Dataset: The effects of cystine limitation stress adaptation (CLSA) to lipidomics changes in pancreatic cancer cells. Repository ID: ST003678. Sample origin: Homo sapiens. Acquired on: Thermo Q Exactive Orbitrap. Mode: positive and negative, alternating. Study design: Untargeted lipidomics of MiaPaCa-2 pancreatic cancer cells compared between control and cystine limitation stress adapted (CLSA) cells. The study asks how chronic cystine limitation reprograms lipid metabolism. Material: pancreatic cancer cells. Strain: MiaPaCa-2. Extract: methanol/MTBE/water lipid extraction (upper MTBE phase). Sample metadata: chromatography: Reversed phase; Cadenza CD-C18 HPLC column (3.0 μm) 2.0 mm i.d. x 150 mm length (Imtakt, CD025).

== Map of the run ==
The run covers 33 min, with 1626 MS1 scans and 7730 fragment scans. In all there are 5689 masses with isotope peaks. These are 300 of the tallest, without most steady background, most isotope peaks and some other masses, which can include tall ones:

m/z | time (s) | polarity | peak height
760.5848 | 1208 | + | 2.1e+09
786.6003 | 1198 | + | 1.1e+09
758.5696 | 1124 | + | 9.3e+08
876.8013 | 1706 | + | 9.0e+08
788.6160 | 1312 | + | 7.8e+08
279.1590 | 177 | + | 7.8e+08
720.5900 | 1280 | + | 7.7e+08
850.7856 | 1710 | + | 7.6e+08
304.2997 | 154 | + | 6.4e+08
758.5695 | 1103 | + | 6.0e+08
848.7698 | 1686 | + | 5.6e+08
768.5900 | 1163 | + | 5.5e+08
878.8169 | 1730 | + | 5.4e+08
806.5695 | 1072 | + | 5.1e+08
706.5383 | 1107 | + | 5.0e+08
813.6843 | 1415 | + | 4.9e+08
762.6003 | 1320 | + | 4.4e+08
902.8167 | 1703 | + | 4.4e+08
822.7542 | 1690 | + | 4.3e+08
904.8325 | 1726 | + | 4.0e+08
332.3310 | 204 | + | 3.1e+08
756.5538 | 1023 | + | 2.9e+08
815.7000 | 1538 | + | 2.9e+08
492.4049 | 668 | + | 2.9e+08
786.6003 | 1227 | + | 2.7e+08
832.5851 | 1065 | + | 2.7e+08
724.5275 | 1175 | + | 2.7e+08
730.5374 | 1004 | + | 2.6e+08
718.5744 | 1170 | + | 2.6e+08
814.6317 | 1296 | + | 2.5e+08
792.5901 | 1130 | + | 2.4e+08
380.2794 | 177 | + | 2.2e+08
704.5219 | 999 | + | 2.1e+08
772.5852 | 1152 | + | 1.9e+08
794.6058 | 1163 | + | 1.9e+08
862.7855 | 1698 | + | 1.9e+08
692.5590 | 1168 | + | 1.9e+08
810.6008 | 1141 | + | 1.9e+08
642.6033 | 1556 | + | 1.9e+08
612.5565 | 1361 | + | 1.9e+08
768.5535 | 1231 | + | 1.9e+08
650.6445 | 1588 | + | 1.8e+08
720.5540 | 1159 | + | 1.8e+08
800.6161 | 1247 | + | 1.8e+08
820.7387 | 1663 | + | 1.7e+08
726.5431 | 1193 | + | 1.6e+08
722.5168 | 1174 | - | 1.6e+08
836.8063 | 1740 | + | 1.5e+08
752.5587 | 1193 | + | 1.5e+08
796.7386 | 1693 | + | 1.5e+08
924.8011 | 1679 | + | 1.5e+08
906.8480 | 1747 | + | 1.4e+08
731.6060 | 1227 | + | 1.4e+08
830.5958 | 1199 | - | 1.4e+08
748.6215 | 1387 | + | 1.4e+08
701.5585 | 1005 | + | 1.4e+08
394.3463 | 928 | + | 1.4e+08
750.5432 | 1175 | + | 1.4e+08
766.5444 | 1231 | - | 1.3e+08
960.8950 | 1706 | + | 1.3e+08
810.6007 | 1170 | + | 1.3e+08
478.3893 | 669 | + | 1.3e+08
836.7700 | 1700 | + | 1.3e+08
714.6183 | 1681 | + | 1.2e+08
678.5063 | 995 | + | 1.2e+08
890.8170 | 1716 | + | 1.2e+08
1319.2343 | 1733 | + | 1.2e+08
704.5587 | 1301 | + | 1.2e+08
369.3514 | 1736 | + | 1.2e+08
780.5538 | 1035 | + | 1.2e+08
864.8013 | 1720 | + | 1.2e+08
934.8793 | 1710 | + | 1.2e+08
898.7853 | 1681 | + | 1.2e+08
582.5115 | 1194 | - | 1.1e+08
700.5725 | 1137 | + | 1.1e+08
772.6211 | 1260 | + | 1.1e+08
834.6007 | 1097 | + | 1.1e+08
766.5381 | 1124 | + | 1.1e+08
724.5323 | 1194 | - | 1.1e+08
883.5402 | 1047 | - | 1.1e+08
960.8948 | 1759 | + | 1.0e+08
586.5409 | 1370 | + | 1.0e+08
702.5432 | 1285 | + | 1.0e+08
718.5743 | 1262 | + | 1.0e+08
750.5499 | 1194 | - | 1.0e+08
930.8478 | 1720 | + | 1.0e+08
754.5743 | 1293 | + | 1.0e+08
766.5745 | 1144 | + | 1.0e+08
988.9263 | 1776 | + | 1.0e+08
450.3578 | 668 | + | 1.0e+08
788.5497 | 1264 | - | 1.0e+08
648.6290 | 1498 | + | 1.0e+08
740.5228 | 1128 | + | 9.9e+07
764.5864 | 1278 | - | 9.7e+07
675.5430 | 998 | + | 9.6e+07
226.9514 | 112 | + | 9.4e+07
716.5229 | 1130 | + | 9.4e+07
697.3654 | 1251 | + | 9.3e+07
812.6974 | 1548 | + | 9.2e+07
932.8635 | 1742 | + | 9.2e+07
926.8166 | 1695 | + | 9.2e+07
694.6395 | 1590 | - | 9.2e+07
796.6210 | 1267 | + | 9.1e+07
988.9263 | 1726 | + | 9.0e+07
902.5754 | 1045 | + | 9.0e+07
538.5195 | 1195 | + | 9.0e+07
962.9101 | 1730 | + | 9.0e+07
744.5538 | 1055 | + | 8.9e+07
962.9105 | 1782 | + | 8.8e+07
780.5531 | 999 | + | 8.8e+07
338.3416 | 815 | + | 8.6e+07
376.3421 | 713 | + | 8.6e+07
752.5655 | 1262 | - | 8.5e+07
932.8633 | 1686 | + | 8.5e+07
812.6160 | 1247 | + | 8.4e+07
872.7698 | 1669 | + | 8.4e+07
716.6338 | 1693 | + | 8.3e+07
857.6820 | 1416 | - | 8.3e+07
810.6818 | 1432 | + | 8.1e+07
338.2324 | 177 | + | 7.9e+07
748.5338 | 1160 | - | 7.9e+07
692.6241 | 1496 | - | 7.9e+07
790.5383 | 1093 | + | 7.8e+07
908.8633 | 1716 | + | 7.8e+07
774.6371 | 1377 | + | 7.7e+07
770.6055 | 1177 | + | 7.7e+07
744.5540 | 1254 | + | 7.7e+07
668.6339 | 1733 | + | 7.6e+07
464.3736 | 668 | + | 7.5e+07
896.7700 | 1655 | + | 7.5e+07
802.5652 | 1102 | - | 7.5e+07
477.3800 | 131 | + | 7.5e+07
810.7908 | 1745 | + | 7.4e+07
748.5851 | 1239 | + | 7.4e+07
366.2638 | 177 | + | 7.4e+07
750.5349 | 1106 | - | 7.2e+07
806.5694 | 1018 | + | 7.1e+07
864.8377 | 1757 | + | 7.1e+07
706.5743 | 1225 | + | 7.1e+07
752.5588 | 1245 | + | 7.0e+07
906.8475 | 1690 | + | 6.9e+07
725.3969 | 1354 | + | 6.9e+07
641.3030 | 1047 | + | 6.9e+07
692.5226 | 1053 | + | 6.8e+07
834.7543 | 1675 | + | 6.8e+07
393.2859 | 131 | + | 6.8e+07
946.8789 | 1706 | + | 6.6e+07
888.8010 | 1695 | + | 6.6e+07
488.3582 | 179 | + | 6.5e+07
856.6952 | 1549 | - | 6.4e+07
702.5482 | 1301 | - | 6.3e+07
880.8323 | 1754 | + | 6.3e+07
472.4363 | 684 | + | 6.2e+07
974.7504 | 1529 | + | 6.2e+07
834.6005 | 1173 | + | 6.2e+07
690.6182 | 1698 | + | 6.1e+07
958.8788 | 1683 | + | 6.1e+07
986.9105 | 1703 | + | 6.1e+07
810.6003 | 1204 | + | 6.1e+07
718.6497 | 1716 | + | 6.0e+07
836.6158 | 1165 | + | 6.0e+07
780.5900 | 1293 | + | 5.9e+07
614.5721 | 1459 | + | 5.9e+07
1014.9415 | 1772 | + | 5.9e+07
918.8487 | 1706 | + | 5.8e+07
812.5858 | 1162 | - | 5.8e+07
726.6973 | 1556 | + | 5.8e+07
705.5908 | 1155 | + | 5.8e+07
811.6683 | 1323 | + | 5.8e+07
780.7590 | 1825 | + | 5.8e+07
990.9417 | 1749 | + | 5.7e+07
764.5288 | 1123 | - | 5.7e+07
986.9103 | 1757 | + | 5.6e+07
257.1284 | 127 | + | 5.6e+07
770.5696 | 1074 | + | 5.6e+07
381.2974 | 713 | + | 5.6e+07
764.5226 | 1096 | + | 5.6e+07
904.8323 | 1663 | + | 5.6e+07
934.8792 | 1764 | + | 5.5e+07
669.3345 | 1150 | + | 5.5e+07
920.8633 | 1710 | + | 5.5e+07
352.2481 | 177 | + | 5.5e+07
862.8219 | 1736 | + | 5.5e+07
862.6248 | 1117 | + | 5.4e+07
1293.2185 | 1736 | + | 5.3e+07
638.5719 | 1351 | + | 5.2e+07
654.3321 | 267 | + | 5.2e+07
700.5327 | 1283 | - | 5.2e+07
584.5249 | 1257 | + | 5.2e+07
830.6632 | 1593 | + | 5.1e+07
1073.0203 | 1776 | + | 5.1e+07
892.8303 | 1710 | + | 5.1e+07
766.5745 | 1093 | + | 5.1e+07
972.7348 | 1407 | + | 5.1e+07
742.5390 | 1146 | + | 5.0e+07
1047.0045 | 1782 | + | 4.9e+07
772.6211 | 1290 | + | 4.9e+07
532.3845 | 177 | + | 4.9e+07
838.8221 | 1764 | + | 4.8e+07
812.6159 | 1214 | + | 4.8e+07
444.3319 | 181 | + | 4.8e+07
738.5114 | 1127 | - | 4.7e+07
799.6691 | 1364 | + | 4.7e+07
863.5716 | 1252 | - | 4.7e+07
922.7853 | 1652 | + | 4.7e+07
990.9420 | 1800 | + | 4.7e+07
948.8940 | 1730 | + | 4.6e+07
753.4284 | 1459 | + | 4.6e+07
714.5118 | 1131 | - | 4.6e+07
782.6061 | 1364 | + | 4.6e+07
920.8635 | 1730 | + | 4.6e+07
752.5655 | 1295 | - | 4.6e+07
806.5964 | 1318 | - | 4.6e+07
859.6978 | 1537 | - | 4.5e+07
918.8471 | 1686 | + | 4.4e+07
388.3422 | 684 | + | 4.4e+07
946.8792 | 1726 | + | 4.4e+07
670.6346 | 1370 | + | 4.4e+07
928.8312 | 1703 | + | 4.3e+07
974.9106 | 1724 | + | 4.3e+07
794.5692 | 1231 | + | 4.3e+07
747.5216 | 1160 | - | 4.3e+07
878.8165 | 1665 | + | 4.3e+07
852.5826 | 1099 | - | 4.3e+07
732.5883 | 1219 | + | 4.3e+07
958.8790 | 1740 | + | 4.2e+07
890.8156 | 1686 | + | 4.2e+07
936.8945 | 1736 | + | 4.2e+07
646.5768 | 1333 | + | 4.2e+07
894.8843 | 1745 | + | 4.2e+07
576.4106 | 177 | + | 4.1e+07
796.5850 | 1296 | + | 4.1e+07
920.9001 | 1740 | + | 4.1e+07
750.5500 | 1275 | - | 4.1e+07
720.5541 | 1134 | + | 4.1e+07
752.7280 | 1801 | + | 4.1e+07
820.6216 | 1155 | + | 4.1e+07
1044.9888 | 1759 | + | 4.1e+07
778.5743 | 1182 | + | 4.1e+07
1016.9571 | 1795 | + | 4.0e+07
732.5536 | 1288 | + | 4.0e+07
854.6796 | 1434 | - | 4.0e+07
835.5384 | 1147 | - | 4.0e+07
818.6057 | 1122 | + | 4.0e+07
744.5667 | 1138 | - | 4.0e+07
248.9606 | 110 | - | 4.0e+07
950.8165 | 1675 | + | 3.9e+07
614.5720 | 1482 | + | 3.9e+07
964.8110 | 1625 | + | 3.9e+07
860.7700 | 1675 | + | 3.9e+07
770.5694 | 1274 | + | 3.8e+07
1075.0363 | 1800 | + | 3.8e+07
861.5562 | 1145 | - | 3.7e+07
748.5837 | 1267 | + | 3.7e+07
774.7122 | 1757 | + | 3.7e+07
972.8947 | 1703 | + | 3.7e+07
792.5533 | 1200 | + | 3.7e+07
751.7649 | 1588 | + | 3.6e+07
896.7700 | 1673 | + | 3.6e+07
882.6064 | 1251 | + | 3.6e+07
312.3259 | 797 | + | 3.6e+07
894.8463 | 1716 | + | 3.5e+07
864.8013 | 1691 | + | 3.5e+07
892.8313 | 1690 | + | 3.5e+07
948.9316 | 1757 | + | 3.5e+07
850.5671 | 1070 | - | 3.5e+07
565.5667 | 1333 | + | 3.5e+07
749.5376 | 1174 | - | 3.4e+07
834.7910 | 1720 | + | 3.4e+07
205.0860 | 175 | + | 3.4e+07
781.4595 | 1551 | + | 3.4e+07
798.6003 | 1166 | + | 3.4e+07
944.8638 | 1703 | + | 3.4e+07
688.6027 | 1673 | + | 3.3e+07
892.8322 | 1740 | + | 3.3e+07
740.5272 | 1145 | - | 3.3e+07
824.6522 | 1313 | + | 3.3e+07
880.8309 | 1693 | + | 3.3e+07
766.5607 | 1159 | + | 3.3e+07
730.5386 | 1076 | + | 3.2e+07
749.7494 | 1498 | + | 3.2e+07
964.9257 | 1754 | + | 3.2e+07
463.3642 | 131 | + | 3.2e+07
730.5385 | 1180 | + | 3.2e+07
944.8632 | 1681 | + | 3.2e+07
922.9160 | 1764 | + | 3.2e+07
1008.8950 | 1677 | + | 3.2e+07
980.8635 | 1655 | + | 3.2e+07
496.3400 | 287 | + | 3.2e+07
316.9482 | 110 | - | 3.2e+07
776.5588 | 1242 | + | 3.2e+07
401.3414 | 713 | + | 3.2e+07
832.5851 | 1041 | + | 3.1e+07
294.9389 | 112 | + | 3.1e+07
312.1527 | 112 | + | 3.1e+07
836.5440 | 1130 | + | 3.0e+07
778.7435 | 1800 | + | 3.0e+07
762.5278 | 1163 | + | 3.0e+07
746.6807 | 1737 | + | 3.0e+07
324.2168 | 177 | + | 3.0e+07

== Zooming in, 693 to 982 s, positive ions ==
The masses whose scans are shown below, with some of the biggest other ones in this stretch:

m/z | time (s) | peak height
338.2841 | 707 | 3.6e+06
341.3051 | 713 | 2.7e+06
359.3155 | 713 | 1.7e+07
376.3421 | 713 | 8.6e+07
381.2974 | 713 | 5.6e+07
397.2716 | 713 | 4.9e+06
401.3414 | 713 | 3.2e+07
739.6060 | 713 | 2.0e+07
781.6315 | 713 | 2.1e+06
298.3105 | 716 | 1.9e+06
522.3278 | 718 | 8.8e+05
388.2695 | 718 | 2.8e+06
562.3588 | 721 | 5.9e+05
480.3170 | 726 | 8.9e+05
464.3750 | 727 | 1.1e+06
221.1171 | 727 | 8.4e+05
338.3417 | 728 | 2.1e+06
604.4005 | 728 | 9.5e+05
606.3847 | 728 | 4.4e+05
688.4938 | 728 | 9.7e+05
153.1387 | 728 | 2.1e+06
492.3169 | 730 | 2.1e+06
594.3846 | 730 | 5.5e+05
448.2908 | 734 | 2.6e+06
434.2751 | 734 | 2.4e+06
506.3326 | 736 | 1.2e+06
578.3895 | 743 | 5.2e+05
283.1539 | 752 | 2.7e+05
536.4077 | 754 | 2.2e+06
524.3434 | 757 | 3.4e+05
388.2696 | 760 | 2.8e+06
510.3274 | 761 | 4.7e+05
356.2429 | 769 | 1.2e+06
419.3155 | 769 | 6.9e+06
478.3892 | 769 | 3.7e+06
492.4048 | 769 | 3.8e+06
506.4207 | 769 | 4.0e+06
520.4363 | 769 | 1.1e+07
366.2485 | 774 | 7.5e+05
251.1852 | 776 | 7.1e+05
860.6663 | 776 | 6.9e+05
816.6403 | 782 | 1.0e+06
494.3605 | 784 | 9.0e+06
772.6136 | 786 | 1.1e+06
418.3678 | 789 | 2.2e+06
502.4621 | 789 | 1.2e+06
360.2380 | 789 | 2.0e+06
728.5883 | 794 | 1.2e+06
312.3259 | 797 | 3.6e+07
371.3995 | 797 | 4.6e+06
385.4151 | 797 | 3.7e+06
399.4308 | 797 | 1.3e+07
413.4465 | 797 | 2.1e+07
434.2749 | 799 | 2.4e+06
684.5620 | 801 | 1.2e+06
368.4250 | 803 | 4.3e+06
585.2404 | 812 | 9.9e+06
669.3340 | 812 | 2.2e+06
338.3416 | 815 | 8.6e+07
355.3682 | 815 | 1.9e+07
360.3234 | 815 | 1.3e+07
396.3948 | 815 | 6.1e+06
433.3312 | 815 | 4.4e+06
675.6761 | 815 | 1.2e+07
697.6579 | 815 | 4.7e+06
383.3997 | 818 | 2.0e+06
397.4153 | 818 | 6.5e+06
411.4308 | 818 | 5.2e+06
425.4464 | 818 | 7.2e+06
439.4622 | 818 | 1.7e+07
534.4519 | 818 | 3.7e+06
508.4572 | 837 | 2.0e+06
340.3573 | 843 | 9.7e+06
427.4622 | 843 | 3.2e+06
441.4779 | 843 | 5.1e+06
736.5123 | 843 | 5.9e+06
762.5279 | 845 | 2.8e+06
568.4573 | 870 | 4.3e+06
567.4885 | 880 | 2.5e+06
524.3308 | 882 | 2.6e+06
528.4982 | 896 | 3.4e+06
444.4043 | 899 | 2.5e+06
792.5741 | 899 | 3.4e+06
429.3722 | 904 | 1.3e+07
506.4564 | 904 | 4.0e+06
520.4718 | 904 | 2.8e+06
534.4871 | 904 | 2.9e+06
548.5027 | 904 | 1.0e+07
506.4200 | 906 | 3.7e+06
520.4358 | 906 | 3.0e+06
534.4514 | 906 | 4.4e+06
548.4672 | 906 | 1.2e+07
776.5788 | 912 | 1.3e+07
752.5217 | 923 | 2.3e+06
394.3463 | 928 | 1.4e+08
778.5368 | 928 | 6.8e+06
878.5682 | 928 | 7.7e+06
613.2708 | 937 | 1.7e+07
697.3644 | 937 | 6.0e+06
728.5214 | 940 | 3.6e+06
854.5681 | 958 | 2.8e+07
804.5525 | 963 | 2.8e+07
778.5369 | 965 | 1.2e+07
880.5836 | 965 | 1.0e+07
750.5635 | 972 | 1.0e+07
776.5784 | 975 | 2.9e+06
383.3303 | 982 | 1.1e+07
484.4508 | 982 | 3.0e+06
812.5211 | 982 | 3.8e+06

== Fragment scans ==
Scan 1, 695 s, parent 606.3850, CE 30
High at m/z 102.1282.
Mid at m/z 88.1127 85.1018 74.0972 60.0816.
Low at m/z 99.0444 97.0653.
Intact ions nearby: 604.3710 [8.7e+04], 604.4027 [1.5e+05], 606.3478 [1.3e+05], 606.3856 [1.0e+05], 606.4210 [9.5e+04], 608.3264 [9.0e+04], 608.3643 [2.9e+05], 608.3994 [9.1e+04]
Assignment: Ion formula probably C30H56NO11+. The call may need more than this one scan. The spectrum may be mixed.
Assigned peaks:
  85.1018 C6H13+
  97.0653 C6H9O+
  99.0444 C5H7O2+

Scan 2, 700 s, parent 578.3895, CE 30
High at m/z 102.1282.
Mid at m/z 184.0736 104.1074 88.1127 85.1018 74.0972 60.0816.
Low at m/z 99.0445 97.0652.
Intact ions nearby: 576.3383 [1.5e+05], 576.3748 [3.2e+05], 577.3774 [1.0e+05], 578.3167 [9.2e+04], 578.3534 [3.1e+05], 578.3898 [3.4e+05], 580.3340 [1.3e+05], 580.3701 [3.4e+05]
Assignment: Tentative formulas, best first: C29H56NO10+, score 0.59. Under C29H56NO10+: peaks explained: 104.1074 C5H14NO+, 102.1282 C6H16N+, 99.0445 C5H7O2+, 97.0652 C6H9O+, 88.1127 C5H14N+, 85.1018 C6H13+, 74.0972 C4H12N+, 60.0816 C3H10N+. The spectrum may be mixed.

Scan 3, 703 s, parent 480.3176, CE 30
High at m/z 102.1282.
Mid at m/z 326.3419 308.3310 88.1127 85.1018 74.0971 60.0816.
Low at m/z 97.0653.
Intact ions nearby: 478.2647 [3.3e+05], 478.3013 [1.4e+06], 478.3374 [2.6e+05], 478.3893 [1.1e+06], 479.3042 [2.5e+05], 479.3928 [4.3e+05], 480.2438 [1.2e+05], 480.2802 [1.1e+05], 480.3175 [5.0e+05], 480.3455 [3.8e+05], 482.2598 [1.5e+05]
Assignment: Tentative formulas, best first: C23H46NO9+, score 0.72. Under C23H46NO9+: assigned product ions: 97.0653 C6H9O+, 85.1018 C6H13+. The spectrum may be mixed.

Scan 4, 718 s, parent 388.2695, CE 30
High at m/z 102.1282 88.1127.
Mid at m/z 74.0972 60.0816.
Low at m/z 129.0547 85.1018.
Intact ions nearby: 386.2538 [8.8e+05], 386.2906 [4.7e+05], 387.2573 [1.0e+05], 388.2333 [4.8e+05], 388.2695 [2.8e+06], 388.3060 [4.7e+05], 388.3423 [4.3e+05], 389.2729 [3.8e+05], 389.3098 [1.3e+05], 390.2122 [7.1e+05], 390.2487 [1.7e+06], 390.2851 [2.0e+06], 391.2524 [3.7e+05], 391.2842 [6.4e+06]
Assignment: Ion formula probably C20H38NO6+.
Assigned peaks:
  85.1018 C6H13+
  129.0547 C6H9O3+

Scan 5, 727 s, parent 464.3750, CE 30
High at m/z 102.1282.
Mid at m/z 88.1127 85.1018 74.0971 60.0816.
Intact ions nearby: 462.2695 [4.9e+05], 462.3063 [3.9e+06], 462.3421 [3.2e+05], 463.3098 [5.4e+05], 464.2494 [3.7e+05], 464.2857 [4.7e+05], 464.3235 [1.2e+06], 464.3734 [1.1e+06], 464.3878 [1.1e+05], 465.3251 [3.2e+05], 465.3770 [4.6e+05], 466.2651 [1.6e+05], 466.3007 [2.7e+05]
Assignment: Tentative formulas, best first: C28H50NO4+, score 0.55. Under C28H50NO4+: peaks explained: 102.1282 C6H16N+, 88.1127 C5H14N+, 85.1018 C6H13+, 74.0971 C4H12N+, 60.0816 C3H10N+. The spectrum may be mixed.

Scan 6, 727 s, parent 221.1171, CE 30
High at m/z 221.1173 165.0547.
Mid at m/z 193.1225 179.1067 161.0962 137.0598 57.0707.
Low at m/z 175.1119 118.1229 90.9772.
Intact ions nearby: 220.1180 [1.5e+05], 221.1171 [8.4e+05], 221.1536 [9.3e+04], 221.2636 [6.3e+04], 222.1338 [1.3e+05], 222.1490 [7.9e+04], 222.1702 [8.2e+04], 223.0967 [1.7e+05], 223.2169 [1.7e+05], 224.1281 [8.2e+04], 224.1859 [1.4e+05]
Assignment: Ion C13H17O3+, likely [M+H]+ of C13H16O3; structure open.
Assigned peaks:
  57.0707 C4H9+
  137.0598 C8H9O2+
  161.0962 C11H13O+
  165.0547 C9H9O3+
  175.1119 C12H15O+
  179.1067 C11H15O2+
  193.1225 C12H17O2+
  221.1173 C13H17O3+ (precursor)

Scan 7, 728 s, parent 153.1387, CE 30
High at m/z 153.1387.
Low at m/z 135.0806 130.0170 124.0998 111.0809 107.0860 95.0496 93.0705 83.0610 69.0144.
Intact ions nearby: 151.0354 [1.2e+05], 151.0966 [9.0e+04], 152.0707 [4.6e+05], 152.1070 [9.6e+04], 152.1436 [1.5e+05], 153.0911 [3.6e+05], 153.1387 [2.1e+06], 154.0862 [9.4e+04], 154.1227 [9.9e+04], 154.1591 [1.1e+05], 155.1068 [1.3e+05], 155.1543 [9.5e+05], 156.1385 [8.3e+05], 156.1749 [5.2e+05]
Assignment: Ion formula probably C9H17N2+.

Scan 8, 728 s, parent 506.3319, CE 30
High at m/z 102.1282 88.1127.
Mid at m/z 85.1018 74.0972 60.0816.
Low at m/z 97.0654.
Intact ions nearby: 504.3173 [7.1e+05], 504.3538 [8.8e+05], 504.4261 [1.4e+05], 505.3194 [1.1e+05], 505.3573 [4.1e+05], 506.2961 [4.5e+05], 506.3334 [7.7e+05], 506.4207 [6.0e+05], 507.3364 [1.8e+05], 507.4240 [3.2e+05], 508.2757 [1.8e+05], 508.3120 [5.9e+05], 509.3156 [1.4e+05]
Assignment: Tentative formulas, best first: C25H48NO9+, score 0.83. Under C25H48NO9+: assigned ions: 97.0654 C6H9O+, 85.1018 C6H13+. The spectrum may be mixed.

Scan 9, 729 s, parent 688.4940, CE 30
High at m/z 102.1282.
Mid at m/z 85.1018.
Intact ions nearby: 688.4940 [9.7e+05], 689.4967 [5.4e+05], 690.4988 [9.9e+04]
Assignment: Tentative formulas, best first: C44H66NO5+, score 0.54. Under C44H66NO5+: assigned ions: 102.1282 C6H16N+, 85.1018 C6H13+.

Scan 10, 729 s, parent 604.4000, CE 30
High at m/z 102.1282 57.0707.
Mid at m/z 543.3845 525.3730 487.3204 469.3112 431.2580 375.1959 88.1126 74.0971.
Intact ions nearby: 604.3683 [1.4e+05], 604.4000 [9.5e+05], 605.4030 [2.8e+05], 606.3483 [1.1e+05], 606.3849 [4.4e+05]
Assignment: By mass alone: 102.1282 C6H16N+, 88.1126 C5H14N+, 74.0971 C4H12N+.

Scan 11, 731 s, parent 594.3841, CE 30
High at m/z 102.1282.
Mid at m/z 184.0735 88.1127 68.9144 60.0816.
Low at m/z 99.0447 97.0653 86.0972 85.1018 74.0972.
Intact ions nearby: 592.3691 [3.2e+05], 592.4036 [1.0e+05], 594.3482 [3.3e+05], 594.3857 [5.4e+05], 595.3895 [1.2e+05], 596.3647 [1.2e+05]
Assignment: Tentative formulas, best first: C29H56NO11+, score 0.59. Under C29H56NO11+: fragments: 99.0447 C5H7O2+, 97.0653 C6H9O+, 85.1018 C6H13+.

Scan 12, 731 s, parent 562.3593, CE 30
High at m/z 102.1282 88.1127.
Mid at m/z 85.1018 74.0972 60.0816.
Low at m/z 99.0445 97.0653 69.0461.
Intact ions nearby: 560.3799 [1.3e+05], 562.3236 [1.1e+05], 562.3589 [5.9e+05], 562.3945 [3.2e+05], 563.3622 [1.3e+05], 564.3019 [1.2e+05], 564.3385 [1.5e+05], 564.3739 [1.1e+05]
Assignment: Tentative formulas, best first: C28H52NO10+, score 0.83. Under C28H52NO10+: assigned product ions: 99.0445 C5H7O2+, 97.0653 C6H9O+, 85.1018 C6H13+.

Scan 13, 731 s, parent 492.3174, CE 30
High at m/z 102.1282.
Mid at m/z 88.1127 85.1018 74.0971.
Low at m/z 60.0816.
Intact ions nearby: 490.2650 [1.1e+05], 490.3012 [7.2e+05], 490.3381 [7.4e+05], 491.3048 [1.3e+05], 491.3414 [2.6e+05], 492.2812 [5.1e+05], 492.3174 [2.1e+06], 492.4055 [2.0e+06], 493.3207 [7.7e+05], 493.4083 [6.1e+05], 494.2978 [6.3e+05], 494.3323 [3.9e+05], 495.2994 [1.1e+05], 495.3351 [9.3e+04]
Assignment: Tentative formulas, best first: C24H46NO9+, score 0.82. By mass alone: 102.1282 C6H16N+, 88.1127 C5H14N+, 85.1018 C6H13+, 74.0971 C4H12N+. The spectrum may be mixed.

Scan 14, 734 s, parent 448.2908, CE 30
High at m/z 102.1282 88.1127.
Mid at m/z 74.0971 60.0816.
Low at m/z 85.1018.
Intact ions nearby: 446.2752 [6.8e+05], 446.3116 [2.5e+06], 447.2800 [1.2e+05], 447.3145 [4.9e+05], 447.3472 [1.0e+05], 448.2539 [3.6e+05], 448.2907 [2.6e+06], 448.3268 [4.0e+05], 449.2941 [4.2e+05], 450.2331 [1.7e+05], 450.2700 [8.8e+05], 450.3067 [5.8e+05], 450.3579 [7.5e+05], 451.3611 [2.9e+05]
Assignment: Tentative formulas, best first: C22H42NO8+, score 0.86. By mass alone: 102.1282 C6H16N+, 88.1127 C5H14N+, 85.1018 C6H13+, 74.0971 C4H12N+.

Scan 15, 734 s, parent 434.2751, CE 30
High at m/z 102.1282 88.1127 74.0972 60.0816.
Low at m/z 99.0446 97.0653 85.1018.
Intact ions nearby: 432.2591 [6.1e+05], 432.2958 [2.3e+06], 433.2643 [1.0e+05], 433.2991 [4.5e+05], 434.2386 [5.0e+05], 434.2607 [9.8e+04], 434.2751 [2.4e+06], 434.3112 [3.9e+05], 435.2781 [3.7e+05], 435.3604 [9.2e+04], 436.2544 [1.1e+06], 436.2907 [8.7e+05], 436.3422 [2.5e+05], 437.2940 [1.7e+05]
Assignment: By mass alone: 102.1282 C6H16N+, 97.0653 C6H9O+, 88.1127 C5H14N+, 85.1018 C6H13+, 74.0972 C4H12N+.

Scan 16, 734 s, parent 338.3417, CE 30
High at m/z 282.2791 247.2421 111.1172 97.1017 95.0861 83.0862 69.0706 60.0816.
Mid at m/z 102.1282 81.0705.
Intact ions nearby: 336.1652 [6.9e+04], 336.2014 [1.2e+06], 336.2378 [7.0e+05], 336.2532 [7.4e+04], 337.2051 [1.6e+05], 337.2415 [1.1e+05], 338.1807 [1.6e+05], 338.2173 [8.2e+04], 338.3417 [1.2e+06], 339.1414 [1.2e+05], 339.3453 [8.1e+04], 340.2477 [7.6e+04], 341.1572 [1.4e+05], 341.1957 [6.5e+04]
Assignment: Ion C22H44NO+, likely [M+H]+ of C22H43NO; structure open.
Assigned peaks:
  60.0816 C3H10N+
  69.0706 C5H9+
  81.0705 C6H9+
  83.0862 C6H11+
  95.0861 C7H11+
  97.1017 C7H13+
  102.1282 C6H16N+
  111.1172 C8H15+
  282.2791 C18H36NO+
Possible structures for C22H43NO [M+H]+ (probability):
  N-tert-butyloctadec-9-enamide, CCCCCCCCC=CCCCCCCCC(=O)NC(C)(C)C 12%
  other 88%

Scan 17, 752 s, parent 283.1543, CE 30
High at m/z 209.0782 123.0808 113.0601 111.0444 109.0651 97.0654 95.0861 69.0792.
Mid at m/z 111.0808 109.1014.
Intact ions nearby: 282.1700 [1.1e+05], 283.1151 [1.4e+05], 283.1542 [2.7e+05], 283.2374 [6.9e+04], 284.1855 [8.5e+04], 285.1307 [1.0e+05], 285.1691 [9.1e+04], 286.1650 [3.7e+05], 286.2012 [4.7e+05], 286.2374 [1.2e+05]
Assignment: Ion C15H23O5+, likely [M+H]+ of C15H22O5; structure open.
Assigned peaks:
  95.0861 C7H11+
  97.0654 C6H9O+
  109.0651 C7H9O+
  109.1014 C8H13+
  111.0444 C6H7O2+
  111.0808 C7H11O+
  113.0601 C6H9O2+
  123.0808 C8H11O+
Possible structures for C15H22O5 [M+H]+ (probability):
  artemisinin, CC1CCC2C(C)C(=O)OC3OC4(C)CCC1C32OO4 17%
  CC(C=CC1(O)C2(C)COC1(C)CC(O)C2)=CC(=O)O 9%
  CC1CCC23OOC(C)(O2)C2OC3(C1)C(C)C(=O)C2C 5%
  other 69%

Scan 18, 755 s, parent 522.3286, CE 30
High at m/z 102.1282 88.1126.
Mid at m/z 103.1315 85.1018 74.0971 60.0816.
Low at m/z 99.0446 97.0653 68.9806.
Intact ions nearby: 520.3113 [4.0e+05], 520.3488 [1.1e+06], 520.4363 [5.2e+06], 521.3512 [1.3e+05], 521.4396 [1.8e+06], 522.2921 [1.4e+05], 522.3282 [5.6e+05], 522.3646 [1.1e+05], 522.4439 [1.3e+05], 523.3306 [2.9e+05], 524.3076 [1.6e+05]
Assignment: Tentative formulas, best first: C25H48NO10+, score 0.39. By mass alone: 102.1282 C6H16N+, 99.0446 C5H7O2+, 97.0653 C6H9O+, 88.1126 C5H14N+, 85.1018 C6H13+, 74.0971 C4H12N+, 60.0816 C3H10N+.

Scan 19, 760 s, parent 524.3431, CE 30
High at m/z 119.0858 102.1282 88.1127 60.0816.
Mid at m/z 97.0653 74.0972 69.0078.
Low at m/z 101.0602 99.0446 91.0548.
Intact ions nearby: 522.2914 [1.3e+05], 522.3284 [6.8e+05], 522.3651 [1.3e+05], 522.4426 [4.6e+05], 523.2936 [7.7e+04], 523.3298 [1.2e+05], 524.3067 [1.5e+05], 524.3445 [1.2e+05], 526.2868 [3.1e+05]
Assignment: Tentative formulas, best first: C25H50NO10+, score 0.62. Under C25H50NO10+: fragment formulas: 119.0858 C9H11+, 101.0602 C5H9O2+, 99.0446 C5H7O2+, 97.0653 C6H9O+, 91.0548 C7H7+. The spectrum may be mixed.

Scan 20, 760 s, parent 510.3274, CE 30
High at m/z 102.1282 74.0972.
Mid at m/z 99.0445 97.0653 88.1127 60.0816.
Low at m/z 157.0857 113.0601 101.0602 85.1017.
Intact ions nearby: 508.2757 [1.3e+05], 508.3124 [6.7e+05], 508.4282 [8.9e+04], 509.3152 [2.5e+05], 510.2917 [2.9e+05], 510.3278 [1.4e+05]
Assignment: By mass alone: 113.0601 C6H9O2+, 102.1282 C6H16N+, 99.0445 C5H7O2+, 97.0653 C6H9O+, 88.1127 C5H14N+, 85.1017 C6H13+, 74.0972 C4H12N+. The spectrum may be mixed.

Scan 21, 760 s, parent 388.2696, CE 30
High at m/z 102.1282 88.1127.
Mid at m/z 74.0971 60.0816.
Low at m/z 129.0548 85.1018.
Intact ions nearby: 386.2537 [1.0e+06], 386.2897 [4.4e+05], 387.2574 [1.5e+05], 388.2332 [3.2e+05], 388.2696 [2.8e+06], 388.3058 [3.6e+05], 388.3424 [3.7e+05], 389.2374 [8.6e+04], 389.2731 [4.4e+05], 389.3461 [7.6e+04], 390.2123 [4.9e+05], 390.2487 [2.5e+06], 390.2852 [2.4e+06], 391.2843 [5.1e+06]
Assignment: Ion formula probably C20H38NO6+.
Assigned peaks:
  85.1018 C6H13+
  129.0548 C6H9O3+

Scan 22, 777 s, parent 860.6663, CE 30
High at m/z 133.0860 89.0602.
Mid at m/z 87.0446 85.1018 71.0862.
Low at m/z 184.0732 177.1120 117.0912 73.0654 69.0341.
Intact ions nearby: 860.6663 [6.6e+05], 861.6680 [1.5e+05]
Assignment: Ion C44H94NO14+, likely [M+NH4]+ of C44H90O14; structure open.
Assigned peaks:
  69.0341 C4H5O+
  71.0862 C5H11+
  73.0654 C4H9O+
  85.1018 C6H13+
  87.0446 C4H7O2+
  89.0602 C4H9O2+
  117.0912 C6H13O2+
  133.0860 C6H13O3+
  177.1120 C8H17O4+
Possible structures for C44H90O14 [M+NH4]+ (probability):
  CCCCCCCCCCCCCCCCCCOCCOCCOCCOCCOCCOCCOCCOCCOCCOCCOCCOCCOCCO 51%
  other 49%

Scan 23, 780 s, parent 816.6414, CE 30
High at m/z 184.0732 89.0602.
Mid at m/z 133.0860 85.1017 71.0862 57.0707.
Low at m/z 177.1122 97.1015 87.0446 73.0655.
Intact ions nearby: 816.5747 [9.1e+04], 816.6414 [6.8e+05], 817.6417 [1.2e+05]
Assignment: By mass alone: 133.0860 C6H13O3+, 97.1015 C7H13+, 89.0602 C4H9O2+, 87.0446 C4H7O2+, 85.1017 C6H13+, 73.0655 C4H9O+, 71.0862 C5H11+, 57.0707 C4H9+. Commonly read as 133.0860 (polyethylene glycol unit), 89.0602 (polyethylene glycol unit), though other structures fit.

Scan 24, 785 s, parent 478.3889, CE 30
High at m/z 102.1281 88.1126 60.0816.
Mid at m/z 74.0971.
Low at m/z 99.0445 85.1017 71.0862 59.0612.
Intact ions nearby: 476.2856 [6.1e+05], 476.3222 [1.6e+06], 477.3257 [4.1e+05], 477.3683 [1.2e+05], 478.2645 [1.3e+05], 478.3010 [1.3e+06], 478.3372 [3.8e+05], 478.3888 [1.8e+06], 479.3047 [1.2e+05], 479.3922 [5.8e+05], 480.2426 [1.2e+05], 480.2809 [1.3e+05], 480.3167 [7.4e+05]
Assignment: Ion formula probably C29H52NO4+. Class: Steroids and steroid derivatives.
Assigned peaks:
  71.0862 C5H11+
  85.1017 C6H13+
  99.0445 C5H7O2+

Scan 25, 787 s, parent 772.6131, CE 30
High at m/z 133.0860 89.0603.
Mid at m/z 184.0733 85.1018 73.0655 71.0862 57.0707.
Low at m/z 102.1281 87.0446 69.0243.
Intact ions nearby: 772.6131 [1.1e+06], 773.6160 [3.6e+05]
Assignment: By mass alone: 133.0860 C6H13O3+, 102.1281 C6H16N+, 89.0603 C4H9O2+, 87.0446 C4H7O2+, 85.1018 C6H13+, 73.0655 C4H9O+, 71.0862 C5H11+. Commonly read as 133.0860 (polyethylene glycol unit), 89.0603 (polyethylene glycol unit), though other structures fit.

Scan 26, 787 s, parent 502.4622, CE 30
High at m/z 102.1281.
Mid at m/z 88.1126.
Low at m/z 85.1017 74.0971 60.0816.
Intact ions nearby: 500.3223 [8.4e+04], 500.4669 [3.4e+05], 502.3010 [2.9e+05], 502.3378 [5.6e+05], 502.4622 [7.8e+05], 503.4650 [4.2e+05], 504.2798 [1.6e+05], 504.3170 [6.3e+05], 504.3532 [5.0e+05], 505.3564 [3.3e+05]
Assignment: Tentative formulas, best first: C33H60NO2+, score 0.95. If right, neutral C33H59NO2, [M+H]+. Under C33H60NO2+: fragments: 102.1281 C6H16N+, 88.1126 C5H14N+, 85.1017 C6H13+, 74.0971 C4H12N+, 60.0816 C3H10N+. The spectrum may be mixed.

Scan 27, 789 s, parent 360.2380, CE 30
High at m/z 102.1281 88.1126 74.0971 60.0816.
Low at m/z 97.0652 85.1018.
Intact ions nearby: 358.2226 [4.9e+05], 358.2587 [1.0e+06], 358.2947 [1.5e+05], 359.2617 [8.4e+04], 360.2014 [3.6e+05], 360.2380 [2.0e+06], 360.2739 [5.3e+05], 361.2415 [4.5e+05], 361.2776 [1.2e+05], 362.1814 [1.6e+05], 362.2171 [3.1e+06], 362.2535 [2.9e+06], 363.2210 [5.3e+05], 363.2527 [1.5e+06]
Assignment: Ion formula probably C18H34NO6+. The call may need more than this one scan.
Assigned peaks:
  60.0816 C3H10N+
  74.0971 C4H12N+
  85.1018 C6H13+
  88.1126 C5H14N+
  97.0652 C6H9O+
  102.1281 C6H16N+

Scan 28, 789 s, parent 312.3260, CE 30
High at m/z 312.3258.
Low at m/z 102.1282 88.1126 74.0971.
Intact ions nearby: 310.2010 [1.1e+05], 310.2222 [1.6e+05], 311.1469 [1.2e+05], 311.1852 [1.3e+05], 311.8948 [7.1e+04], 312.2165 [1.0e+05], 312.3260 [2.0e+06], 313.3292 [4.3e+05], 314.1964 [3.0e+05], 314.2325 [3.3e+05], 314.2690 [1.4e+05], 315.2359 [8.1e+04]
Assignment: The ion is C20H42NO+.
Assigned peaks:
  74.0971 C4H12N+
  88.1126 C5H14N+
  102.1282 C6H16N+
  312.3258 C20H42NO+ (precursor)
Possible structures for C20H41NO [M+H]+ (probability):
  N,N-dipropyltetradecanamide, CCCCCCCCCCCCCC(=O)N(CCC)CCC 7%
  N,N-diethylhexadecanamide, CCCCCCCCCCCCCCCC(=O)N(CC)CC 6%
  other 87%

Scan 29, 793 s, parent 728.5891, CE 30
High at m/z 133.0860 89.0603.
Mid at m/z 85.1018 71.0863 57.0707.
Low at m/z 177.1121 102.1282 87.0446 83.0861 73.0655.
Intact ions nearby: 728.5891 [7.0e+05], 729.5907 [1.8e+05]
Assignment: [M+NH4]+ of C38H78O11; a weak lead is CCCCCCCCCCCCCCCCCCOCCOCCOCCOCCOCCOCCOCCOCCOCCOCCO or something close to it. Class: Organooxygen compounds.
Assigned peaks:
  57.0707 C4H9+
  71.0863 C5H11+
  73.0655 C4H9O+
  83.0861 C6H11+
  85.1018 C6H13+
  87.0446 C4H7O2+

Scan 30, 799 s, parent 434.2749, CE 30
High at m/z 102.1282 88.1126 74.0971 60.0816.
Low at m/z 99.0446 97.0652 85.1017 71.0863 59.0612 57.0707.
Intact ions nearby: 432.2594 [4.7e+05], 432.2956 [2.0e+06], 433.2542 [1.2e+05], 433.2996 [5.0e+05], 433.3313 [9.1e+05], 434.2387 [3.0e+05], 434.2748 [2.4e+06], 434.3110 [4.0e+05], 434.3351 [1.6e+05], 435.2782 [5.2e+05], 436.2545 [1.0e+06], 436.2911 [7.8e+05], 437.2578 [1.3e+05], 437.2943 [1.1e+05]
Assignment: The ion is best explained as C21H40NO8+.
Assigned peaks:
  57.0707 C4H9+
  71.0863 C5H11+
  85.1017 C6H13+
  97.0652 C6H9O+
  99.0446 C5H7O2+

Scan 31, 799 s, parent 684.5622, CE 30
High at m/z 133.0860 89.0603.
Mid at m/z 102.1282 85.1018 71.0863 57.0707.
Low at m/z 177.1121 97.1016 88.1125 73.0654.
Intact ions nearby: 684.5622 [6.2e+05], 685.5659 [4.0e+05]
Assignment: [M+NH4]+ of C36H74O10; a weak lead is CCCCCCCCCCCCCCCCCCOCCOCCOCCOCCOCCOCCOCCOCCOCCO or something close to it. Class: Organooxygen compounds.
Assigned peaks:
  57.0707 C4H9+
  71.0863 C5H11+
  73.0654 C4H9O+
  85.1018 C6H13+
  97.1016 C7H13+

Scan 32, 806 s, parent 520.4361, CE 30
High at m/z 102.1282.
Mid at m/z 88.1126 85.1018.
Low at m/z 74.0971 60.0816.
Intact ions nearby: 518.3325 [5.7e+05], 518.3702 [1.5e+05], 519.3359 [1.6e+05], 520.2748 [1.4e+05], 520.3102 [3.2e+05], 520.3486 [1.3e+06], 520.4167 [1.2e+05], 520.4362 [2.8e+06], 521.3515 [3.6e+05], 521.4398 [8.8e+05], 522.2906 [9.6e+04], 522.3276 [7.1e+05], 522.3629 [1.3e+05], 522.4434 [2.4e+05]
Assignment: Formula only (level 4): ion C32H58NO4+; adduct uncertain.
Assigned peaks:
  60.0816 C3H10N+
  74.0971 C4H12N+
  85.1018 C6H13+
  88.1126 C5H14N+
  102.1282 C6H16N+

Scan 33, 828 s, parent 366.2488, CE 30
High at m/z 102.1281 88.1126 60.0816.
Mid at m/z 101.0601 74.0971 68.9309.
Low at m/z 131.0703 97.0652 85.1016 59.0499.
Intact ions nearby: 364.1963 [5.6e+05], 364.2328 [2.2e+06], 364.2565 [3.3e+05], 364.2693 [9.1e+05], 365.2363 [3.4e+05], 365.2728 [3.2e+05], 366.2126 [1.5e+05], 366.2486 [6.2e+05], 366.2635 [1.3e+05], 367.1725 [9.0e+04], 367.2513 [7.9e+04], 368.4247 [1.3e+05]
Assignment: Ion formula probably C17H36NO7+.
Assigned peaks:
  59.0499 C3H7O+
  85.1016 C6H13+
  97.0652 C6H9O+
  101.0601 C5H9O2+
  131.0703 C6H11O3+

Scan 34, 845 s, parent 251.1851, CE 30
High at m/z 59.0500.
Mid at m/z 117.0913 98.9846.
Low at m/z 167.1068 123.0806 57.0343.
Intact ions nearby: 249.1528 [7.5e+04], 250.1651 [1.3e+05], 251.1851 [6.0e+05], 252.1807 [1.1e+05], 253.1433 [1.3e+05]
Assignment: [M+H]+ of C12H26O5; a weak lead is Tetrapropylene glycol, CC(O)COC(C)COC(C)COC(C)CO or something close to it. Class: Organooxygen compounds.
Assigned peaks:
  57.0343 C3H5O+
  59.0500 C3H7O+
  117.0913 C6H13O2+
  123.0806 C8H11O+
  167.1068 C10H15O2+
Possible structures for C12H26O5 [M+H]+ (probability):
  Tetrapropylene glycol, CC(O)COC(C)COC(C)COC(C)CO 32%
  CC(O)COCC(C)OC(C)COCC(C)O 7%
  1-[2-[2-(2-hydroxypropoxy)propoxy]propoxy]propan-2-ol, CC(O)COCC(C)OCC(C)OCC(C)O 6%
  3-[3-[3-(3-hydroxypropoxy)propoxy]propoxy]propan-1-ol, OCCCOCCCOCCCOCCCO 4%
  other 51%

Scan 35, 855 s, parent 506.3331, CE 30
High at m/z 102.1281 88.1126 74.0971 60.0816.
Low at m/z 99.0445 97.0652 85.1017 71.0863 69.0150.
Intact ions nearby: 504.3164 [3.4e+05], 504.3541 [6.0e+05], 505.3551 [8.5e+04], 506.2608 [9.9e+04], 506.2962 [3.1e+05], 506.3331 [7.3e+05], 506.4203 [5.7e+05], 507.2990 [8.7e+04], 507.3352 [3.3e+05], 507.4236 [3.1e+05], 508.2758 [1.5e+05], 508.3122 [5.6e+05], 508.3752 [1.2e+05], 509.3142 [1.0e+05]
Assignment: Tentative formulas, best first: C25H48NO9+, score 0.83. Under C25H48NO9+: assigned ions: 99.0445 C5H7O2+, 97.0652 C6H9O+, 85.1017 C6H13+, 71.0863 C5H11+. The spectrum may be mixed.

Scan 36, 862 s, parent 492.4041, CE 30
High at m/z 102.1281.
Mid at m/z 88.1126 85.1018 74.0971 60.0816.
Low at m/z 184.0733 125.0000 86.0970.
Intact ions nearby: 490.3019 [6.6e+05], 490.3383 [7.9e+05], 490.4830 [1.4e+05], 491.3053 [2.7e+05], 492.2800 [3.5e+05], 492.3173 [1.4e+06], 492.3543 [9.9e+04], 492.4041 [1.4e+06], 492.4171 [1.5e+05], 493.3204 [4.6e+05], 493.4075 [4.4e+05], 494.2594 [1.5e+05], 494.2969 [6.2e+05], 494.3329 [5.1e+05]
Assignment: Ion formula probably C30H54NO4+. The spectrum may be mixed.
Assigned peaks:
  85.1018 C6H13+

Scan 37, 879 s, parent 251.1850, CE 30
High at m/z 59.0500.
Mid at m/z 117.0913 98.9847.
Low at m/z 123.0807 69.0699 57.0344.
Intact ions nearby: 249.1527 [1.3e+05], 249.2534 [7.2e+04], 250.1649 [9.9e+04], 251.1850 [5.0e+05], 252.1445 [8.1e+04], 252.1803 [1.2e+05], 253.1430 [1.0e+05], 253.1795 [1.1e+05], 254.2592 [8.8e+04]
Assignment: [M+H]+ of C12H26O5; a weak lead is Tetrapropylene glycol, CC(O)COC(C)COC(C)COC(C)CO or something close to it. Class: Organooxygen compounds.
Assigned peaks:
  57.0344 C3H5O+
  59.0500 C3H7O+
  69.0699 C5H9+
  117.0913 C6H13O2+
  123.0807 C8H11O+
Possible structures for C12H26O5 [M+H]+ (probability):
  Tetrapropylene glycol, CC(O)COC(C)COC(C)COC(C)CO 32%
  CC(O)COCC(C)OC(C)COCC(C)O 7%
  1-[2-[2-(2-hydroxypropoxy)propoxy]propoxy]propan-2-ol, CC(O)COCC(C)OCC(C)OCC(C)O 6%
  3-[3-[3-(3-hydroxypropoxy)propoxy]propoxy]propan-1-ol, OCCCOCCCOCCCOCCCO 4%
  other 51%

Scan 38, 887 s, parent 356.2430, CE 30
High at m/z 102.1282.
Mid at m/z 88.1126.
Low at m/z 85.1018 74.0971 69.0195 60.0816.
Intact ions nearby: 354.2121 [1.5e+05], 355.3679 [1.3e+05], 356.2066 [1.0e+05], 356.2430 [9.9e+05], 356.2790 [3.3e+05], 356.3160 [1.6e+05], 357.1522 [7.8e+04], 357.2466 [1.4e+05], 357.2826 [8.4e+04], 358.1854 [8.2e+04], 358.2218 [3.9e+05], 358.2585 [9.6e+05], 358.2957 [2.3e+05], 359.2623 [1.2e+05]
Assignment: Ion formula probably C19H34NO5+.
Assigned peaks:
  60.0816 C3H10N+
  74.0971 C4H12N+
  85.1018 C6H13+
  88.1126 C5H14N+
  102.1282 C6H16N+
Possible structures for C19H30O5 [M+NH4]+ (probability):
  Dodecyl gallate, CCCCCCCCCCCCOC(=O)c1cc(O)c(O)c(O)c1 18%
  other 82%

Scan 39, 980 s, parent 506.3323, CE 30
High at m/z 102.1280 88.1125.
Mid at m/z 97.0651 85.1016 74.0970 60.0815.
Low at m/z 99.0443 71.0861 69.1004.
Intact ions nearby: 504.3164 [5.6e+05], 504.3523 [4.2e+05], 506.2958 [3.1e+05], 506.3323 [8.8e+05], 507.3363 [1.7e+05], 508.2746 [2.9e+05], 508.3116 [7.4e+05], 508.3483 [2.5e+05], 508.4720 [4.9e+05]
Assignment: Tentative formulas, best first: C25H48NO9+, score 0.83. Under C25H48NO9+: fragments: 99.0443 C5H7O2+, 97.0651 C6H9O+, 85.1016 C6H13+, 71.0861 C5H11+.

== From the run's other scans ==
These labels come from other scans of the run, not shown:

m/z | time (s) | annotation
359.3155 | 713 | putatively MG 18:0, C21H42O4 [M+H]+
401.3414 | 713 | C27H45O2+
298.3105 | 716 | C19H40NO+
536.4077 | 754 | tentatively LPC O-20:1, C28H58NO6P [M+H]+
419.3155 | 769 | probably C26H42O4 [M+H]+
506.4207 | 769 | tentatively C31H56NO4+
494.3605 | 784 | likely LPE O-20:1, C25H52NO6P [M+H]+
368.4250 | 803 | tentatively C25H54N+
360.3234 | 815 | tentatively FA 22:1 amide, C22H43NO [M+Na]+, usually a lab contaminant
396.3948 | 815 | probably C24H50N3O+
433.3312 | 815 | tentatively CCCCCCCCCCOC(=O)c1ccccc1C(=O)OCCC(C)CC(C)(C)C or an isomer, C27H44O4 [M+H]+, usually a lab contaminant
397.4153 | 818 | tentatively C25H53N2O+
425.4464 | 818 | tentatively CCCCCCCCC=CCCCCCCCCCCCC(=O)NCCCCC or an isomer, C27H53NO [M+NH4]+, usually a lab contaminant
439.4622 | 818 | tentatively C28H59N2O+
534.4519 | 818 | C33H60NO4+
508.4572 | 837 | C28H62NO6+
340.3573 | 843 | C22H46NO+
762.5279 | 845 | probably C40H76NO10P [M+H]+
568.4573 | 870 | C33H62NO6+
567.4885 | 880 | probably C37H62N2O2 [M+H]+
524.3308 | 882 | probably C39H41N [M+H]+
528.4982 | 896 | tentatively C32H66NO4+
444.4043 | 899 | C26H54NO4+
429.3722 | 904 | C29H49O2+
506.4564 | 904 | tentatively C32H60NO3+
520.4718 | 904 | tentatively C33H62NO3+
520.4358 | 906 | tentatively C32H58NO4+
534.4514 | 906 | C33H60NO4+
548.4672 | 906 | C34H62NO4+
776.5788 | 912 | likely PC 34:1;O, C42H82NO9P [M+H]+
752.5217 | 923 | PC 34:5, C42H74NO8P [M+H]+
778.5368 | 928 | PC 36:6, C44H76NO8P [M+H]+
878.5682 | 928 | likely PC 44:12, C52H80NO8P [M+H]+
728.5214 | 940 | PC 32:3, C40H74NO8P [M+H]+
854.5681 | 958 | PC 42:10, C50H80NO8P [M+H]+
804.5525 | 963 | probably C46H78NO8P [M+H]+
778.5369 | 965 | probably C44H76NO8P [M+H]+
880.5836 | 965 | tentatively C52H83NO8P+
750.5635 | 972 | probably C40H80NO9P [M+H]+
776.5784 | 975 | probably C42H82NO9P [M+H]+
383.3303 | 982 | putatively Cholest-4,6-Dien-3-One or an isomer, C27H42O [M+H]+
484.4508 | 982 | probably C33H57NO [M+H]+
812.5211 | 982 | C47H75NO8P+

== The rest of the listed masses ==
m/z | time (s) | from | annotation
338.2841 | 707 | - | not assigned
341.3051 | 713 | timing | probably [M+H-H2O]+ of the molecule that gives 359.3155 (putatively MG 18:0)
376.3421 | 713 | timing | probably [M+NH4]+ of the molecule that gives 359.3155 (putatively MG 18:0)
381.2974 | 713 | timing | probably [M+Na]+ of the molecule that gives 359.3155 (putatively MG 18:0)
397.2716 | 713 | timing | probably [M+K]+ of the molecule that gives 359.3155 (putatively MG 18:0)
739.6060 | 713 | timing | probably [2M+Na]+ of the molecule that gives 359.3155 (putatively MG 18:0)
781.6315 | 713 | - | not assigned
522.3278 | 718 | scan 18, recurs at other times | not assigned (perhaps background, or a peak's tail)
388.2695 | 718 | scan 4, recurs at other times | tentatively C20H38NO6+ (perhaps background, or a peak's tail)
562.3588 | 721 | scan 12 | not assigned
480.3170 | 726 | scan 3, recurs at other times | not assigned (perhaps background, or a peak's tail)
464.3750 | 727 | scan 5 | not assigned
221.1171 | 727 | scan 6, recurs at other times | probably C13H16O3 [M+H]+ (perhaps background, or a peak's tail)
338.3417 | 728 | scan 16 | probably C22H43NO [M+H]+
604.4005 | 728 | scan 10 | not assigned
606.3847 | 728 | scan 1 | tentatively C30H56NO11+ (the spectrum may be mixed)
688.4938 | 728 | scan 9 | not assigned
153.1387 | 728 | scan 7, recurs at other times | tentatively C9H17N2+ (perhaps background, or a peak's tail)
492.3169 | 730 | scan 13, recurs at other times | not assigned (perhaps background, or a peak's tail)
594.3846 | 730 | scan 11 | not assigned
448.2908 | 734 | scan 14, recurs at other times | not assigned (perhaps background, or a peak's tail)
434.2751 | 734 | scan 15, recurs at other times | not assigned (perhaps background, or a peak's tail)
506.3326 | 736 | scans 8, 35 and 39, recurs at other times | not assigned (perhaps background, or a peak's tail)
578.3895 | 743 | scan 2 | not assigned
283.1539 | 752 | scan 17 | probably C15H22O5 [M+H]+
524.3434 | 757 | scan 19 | not assigned
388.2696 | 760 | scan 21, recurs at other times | tentatively C20H38NO6+ (perhaps background, or a peak's tail)
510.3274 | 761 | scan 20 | not assigned
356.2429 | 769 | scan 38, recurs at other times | tentatively C19H34NO5+ (perhaps background, or a peak's tail)
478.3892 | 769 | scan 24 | tentatively C29H52NO4+
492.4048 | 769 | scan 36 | tentatively C30H54NO4+ (the spectrum may be mixed)
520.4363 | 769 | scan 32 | C32H58NO4+
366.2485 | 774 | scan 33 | tentatively C17H36NO7+
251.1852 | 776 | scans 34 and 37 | tentatively Tetrapropylene glycol or an isomer, C12H26O5 [M+H]+, usually a lab contaminant
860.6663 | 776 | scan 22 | probably C44H90O14 [M+NH4]+
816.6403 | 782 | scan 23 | not assigned
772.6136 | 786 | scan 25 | not assigned
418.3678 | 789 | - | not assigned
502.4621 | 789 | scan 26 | not assigned
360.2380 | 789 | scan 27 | tentatively C18H34NO6+
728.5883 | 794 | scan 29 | tentatively CCCCCCCCCCCCCCCCCCOCCOCCOCCOCCOCCOCCOCCOCCOCCOCCO or an isomer, C38H78O11 [M+NH4]+, usually a lab contaminant
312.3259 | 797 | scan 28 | C20H42NO+
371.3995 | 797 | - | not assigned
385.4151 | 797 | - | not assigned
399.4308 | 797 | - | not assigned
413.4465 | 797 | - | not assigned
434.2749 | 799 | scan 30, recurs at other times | C21H40NO8+ (perhaps background, or a peak's tail)
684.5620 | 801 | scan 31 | tentatively CCCCCCCCCCCCCCCCCCOCCOCCOCCOCCOCCOCCOCCOCCOCCO or an isomer, C36H74O10 [M+NH4]+, usually a lab contaminant
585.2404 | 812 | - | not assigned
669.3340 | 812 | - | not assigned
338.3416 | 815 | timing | probably [M+H]+ of the molecule that gives 360.3234 (tentatively FA 22:1 amide), usually a lab contaminant
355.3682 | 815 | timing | probably [M+NH4]+ of the molecule that gives 360.3234 (tentatively FA 22:1 amide), usually a lab contaminant
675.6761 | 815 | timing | probably [2M+H]+ of the molecule that gives 360.3234 (tentatively FA 22:1 amide), usually a lab contaminant
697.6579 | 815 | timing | probably [2M+Na]+ of the molecule that gives 360.3234 (tentatively FA 22:1 amide), usually a lab contaminant
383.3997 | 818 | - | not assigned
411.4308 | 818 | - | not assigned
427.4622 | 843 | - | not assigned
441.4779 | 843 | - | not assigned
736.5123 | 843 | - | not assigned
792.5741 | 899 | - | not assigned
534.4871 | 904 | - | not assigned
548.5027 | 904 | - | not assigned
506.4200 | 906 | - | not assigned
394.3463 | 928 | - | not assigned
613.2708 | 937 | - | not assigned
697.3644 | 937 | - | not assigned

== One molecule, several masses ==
- At 713 s, 6 masses probably come from one molecule, putatively MG 18:0 (C21H42O4): 359.3155 [M+H]+, 381.2974 [M+Na]+, 376.3421 [M+NH4]+, 397.2716 [M+K]+, 341.3051 [M+H-H2O]+ and 739.6060 [2M+Na]+.
- At 815 s, 5 masses probably come from one molecule, tentatively FA 22:1 amide (C22H43NO), usually a lab contaminant: 360.3234 [M+Na]+, 338.3416 [M+H]+, 355.3682 [M+NH4]+, 675.6761 [2M+H]+ and 697.6579 [2M+Na]+.